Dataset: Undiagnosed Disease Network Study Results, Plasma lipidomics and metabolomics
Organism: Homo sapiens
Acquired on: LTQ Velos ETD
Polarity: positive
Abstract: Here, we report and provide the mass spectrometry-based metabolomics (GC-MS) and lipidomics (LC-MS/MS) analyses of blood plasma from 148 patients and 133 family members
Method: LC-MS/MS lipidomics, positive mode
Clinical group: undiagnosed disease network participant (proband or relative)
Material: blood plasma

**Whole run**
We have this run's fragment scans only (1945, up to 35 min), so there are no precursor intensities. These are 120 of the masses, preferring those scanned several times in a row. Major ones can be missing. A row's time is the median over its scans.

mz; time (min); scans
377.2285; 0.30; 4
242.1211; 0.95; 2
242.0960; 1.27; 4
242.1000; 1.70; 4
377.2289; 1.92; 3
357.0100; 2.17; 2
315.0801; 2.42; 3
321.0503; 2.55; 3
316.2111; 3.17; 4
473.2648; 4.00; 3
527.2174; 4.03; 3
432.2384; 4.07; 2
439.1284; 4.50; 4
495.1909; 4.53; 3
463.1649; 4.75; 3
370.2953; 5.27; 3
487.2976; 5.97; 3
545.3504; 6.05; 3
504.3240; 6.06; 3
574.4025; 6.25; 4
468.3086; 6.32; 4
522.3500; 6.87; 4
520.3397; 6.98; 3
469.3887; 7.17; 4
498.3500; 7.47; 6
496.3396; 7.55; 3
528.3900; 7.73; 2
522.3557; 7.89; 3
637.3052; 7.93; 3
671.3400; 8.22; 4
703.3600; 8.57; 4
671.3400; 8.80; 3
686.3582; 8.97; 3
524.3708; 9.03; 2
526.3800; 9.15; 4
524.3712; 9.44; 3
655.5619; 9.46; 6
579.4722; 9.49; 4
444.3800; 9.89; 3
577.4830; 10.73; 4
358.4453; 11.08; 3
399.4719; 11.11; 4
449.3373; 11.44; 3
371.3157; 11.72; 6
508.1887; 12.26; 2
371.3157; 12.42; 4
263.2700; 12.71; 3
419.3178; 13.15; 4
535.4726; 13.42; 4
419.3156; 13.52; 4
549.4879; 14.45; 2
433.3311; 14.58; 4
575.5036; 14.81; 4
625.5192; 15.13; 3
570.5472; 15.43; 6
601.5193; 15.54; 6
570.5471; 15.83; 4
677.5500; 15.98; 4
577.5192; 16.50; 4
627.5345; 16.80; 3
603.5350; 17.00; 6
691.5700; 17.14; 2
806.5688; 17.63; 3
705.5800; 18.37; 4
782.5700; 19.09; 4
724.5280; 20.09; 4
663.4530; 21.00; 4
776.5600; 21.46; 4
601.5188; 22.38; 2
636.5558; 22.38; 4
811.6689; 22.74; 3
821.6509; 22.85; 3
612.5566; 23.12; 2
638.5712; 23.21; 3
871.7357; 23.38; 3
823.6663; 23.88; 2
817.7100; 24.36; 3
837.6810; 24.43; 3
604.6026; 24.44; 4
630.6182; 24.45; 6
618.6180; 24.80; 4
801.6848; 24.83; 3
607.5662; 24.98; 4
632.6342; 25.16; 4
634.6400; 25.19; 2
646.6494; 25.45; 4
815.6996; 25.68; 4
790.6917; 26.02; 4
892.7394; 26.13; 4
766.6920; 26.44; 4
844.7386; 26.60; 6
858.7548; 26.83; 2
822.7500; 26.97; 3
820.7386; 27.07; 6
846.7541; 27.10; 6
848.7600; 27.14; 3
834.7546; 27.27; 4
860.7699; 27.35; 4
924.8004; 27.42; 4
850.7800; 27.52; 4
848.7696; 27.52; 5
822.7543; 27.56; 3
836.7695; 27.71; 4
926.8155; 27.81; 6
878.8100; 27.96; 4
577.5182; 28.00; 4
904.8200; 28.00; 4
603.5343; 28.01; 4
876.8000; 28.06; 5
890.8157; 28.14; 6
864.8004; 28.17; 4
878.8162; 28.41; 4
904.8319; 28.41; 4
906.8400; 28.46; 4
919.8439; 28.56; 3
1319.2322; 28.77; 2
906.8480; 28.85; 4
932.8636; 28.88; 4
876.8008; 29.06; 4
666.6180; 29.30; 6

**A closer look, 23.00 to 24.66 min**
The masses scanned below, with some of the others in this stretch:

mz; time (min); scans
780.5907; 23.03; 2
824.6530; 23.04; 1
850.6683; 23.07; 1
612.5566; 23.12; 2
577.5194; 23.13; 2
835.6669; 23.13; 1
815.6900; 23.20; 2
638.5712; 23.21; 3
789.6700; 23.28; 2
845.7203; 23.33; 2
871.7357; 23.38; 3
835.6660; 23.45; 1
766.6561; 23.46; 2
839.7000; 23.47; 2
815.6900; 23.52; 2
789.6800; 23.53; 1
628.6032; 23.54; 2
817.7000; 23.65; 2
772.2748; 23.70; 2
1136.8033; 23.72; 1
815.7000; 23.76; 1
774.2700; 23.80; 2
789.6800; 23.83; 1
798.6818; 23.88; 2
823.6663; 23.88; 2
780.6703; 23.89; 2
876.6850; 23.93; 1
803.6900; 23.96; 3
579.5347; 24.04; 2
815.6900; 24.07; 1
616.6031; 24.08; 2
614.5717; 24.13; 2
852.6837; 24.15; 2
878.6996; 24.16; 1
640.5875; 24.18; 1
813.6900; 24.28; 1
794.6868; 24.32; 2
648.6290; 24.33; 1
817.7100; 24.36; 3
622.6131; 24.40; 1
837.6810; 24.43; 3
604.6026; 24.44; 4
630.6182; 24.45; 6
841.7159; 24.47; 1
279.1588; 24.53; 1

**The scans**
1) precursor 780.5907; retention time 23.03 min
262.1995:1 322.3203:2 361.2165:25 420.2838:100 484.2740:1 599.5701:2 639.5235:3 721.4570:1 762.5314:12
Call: Tentative composition C45H83NO7P+. This scan alone may not settle the call.

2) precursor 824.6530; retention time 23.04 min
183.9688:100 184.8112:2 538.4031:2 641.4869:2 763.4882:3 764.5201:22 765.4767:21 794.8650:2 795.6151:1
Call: Ion formula C48H91NO7P+; adduct and structure open. This scan alone may not settle the call. Much of the strong signal is not assigned to this ion.

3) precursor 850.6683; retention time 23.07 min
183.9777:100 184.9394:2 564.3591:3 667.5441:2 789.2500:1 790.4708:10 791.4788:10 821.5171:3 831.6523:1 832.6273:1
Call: Ion formula C50H93NO7P+; adduct and structure open. This scan alone may not settle the call. (p = 0.94)

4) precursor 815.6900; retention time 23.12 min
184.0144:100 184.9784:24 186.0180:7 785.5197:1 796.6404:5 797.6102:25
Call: Tentative composition C47H94N2O6P+. The selected precursor is its M+2 isotope peak.

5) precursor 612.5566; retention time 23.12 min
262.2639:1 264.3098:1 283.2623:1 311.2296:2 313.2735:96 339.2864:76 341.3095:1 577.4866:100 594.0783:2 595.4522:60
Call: Ion formula C37H74NO5+; adduct and structure open.

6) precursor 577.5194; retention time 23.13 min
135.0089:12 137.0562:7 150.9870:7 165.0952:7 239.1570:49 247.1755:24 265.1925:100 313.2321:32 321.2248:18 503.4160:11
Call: Ion formula C37H69O4+; adduct and structure open. This scan alone may not settle the call.

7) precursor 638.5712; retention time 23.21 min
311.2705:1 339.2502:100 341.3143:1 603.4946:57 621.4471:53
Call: Tentative composition C39H76NO5+. This scan alone may not settle the call. Much of the strong signal is not assigned to this ion.

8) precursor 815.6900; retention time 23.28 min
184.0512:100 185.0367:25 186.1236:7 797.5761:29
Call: Tentatively the lipid SM 42:2;O2 (C47H93N2O6P, [M+H]+). The selected precursor is its M+2 isotope peak. (p = 0.51)

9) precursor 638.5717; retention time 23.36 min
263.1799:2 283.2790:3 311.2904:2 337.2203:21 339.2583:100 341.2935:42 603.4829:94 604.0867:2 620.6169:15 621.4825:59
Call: Tentative composition C39H76NO5+. Much of the strong signal is not assigned to this ion.

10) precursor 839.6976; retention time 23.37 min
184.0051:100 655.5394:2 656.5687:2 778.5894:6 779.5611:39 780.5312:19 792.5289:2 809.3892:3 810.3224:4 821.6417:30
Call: Tentative composition C49H96N2O6P+. This scan alone may not settle the call.

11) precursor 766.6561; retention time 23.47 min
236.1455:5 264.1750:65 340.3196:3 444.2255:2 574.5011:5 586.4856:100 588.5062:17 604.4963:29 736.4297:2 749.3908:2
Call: Ion formula C46H88NO7+; adduct and structure open. This scan alone may not settle the call.

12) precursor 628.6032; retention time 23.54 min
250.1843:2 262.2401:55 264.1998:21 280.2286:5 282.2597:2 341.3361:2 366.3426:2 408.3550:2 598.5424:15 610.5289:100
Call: Ion formula C42H78NO2+; adduct and structure open. This scan alone may not settle the call. Much of the strong signal is not assigned to this ion.

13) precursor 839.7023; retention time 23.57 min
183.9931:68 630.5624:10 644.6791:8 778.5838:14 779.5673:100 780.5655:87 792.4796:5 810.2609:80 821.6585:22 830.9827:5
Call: Tentative composition C49H96N2O6P+. This scan alone may not settle the call. Much of the strong signal is not assigned to this ion.

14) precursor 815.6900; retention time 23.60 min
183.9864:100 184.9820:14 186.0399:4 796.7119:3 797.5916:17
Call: Tentative composition C47H94N2O6P+. The selected precursor is its M+2 isotope peak.

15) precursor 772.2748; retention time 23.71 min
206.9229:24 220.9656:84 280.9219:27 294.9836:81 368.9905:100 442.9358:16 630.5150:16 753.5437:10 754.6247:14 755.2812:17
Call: Likely siloxane background ion. This scan alone may not settle the call. (p = 0.93)

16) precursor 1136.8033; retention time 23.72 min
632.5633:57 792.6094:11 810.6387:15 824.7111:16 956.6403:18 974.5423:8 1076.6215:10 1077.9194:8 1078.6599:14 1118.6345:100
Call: Tentative composition C60H114NO18+. This scan alone may not settle the call.

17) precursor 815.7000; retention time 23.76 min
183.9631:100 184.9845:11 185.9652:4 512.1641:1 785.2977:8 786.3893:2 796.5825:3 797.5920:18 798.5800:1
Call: Tentative composition C47H96N2O6P+. This scan alone may not settle the call. Much of the strong signal is not assigned to this ion.

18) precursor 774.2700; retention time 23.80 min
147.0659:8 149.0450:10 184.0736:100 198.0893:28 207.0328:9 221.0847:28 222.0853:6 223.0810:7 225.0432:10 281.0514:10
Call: Likely siloxane background ion. (p = 0.95)

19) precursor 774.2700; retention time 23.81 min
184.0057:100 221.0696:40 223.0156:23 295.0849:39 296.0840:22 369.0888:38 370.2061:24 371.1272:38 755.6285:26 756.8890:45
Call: Likely siloxane background ion. This scan alone may not settle the call. (p = 0.93)

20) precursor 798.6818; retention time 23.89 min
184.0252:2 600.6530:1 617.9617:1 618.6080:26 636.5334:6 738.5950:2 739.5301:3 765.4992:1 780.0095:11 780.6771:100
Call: Ion formula C47H92NO8+; adduct and structure open. This scan alone may not settle the call.

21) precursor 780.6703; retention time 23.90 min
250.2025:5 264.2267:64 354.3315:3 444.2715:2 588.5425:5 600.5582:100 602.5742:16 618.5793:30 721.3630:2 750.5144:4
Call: C47H90NO7+; most likely C47H91NO8 as [M+H-H2O]+. No structure assigned. This scan alone may not settle the call. (p = 0.92)

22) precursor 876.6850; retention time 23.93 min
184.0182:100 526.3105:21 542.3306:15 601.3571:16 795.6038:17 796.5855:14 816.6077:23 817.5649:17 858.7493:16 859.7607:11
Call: Tentative composition C52H95NO7P+. This scan alone may not settle the call. Much of the strong signal is not assigned to this ion.

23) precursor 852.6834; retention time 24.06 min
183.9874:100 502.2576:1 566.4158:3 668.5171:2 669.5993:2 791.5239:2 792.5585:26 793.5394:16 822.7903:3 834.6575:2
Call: Tentative composition C50H95NO7P+. This scan alone may not settle the call.

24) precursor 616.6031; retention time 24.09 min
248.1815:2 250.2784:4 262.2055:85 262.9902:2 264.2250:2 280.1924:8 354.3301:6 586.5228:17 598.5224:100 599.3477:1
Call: Ion formula C41H78NO2+; adduct and structure open. This scan alone may not settle the call. Much of the strong signal is not assigned to this ion.

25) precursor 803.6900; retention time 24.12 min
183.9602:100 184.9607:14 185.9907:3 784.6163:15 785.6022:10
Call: Tentative composition C46H94N2O6P+. The selected precursor is its M+2 isotope peak.

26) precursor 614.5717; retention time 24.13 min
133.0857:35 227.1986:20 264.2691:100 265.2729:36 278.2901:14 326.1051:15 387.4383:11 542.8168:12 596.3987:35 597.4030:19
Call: Ion formula C37H76NO5+; adduct and structure open. This scan alone may not settle the call.

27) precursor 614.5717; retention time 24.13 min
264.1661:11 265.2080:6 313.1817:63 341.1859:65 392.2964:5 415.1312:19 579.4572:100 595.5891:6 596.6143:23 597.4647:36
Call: Tentative composition C37H76NO5+. This scan alone may not settle the call.

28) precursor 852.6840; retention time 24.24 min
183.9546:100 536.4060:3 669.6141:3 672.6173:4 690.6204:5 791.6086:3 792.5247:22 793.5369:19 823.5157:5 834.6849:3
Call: Ion formula C50H95NO7P+; adduct and structure open. This scan alone may not settle the call.

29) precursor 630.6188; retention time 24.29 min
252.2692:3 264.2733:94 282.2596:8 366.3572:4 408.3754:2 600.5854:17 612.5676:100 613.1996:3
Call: Tentative composition C42H80NO2+. Much of the strong signal is not assigned to this ion.

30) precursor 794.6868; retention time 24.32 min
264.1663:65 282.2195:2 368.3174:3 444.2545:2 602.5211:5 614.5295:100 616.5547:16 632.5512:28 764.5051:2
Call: Ion formula C48H92NO7+; adduct and structure open. This scan alone may not settle the call.

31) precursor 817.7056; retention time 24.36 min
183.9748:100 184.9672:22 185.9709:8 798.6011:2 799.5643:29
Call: Tentative composition C47H96N2O6P+. The selected precursor is its M+2 isotope peak.

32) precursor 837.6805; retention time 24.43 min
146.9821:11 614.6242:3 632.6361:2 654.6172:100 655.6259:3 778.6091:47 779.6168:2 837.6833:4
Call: Fragments: 778.6091 C44H86NNaO6P+, 146.9821 C2H5NaO4P+. Probably SM 42:1;O2, C47H95N2O6P, as [M+Na]+. (p = 0.83)

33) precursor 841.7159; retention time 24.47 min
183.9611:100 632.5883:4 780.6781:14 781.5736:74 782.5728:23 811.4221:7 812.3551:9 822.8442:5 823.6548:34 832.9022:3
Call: Tentative composition C49H98N2O6P+. This scan alone may not settle the call. Much of the strong signal is not assigned to this ion.

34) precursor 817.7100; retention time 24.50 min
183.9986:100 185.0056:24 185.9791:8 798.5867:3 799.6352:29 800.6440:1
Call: Tentative composition C47H96N2O6P+. The selected precursor is its M+2 isotope peak.

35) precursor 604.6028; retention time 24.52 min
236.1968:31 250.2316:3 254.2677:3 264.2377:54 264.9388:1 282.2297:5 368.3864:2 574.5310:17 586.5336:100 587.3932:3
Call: Ion formula C40H78NO2+; adduct and structure open. This scan alone may not settle the call. Much of the strong signal is not assigned to this ion.

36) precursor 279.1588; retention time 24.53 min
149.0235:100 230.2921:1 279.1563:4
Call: C16H23O4+; most likely C16H22O4 as [M+H]+. No structure assigned. (p = 0.85). Class: Benzene and substituted derivatives.
Chance of each structure for C16H22O4 [M+H]+: Dibutyl phthalate, CCCCOC(=O)c1ccccc1C(=O)OCCCC (27%); Diisobutyl phthalate, CC(C)COC(=O)c1ccccc1C(=O)OCC(C)C (7%); Octyl hydrogen phthalate, CCCCCCCCOC(=O)c1ccccc1C(=O)O (6%); other (60%)

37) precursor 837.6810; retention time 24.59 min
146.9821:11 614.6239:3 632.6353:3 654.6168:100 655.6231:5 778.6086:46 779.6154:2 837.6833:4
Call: Probably SM 42:1;O2, C47H95N2O6P, as [M+Na]+. (p = 0.83)

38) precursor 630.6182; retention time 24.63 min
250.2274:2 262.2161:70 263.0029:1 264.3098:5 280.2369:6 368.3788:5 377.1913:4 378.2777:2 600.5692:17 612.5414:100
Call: Tentative composition C42H80NO2+. This scan alone may not settle the call. Much of the strong signal is not assigned to this ion.

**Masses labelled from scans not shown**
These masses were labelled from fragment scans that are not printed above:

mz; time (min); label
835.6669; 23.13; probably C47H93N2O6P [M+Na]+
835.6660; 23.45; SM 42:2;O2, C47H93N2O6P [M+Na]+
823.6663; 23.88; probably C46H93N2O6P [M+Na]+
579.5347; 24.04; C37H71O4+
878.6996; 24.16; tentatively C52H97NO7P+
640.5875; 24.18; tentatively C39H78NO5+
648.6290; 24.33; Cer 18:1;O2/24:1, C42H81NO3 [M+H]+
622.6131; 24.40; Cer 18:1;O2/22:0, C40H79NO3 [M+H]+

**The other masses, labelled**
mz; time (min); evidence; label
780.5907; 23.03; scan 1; tentatively C45H83NO7P+
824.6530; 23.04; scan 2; probably C48H91NO7P+ (the spectrum may be mixed)
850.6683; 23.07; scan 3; probably C50H93NO7P+
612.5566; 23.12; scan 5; probably C37H74NO5+
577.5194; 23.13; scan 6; probably C37H69O4+
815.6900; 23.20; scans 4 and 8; perhaps an isotope peak of C47H94N2O6P+
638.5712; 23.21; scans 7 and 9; tentatively C39H76NO5+ (the spectrum may be mixed)
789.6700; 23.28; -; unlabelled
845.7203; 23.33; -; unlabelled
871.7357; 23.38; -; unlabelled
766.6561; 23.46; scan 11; probably C46H88NO7+
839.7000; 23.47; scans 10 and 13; tentatively C49H96N2O6P+
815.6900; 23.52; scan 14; perhaps an isotope peak of C47H94N2O6P+
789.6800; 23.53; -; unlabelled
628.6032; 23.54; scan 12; probably C42H78NO2+ (the spectrum may be mixed)
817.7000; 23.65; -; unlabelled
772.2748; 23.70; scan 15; probably a siloxane background ion
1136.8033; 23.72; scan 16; tentatively C60H114NO18+
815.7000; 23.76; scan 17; tentatively C47H96N2O6P+ (the spectrum may be mixed)
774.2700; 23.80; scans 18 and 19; probably a siloxane background ion
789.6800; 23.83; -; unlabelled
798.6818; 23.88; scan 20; probably C47H92NO8+
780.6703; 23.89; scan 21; probably C47H91NO8 [M+H-H2O]+
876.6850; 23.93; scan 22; tentatively C52H95NO7P+ (the spectrum may be mixed)
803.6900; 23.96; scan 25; perhaps an isotope peak of C46H94N2O6P+
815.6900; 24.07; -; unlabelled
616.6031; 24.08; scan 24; probably C41H78NO2+ (the spectrum may be mixed)
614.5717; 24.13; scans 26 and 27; probably C37H76NO5+
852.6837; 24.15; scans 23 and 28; tentatively C50H95NO7P+
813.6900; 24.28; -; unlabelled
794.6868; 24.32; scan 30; probably C48H92NO7+
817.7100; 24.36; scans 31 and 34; perhaps an isotope peak of C47H96N2O6P+
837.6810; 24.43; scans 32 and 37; likely SM 42:1;O2, C47H95N2O6P [M+Na]+
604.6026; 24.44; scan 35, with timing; probably [M+H-H2O]+ of the molecule that gives 622.6131 (Cer 18:1;O2/22:0)
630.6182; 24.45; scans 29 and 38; tentatively C42H80NO2+ (the spectrum may be mixed)
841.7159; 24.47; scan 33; tentatively C49H98N2O6P+ (the spectrum may be mixed)
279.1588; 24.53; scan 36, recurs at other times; probably C16H22O4 [M+H]+ (perhaps background, or a peak's tail)

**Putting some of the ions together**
- At 24.40 min, 2 masses probably come from one molecule, Cer 18:1;O2/22:0 (C40H79NO3): 622.6131 [M+H]+ and 604.6026 [M+H-H2O]+.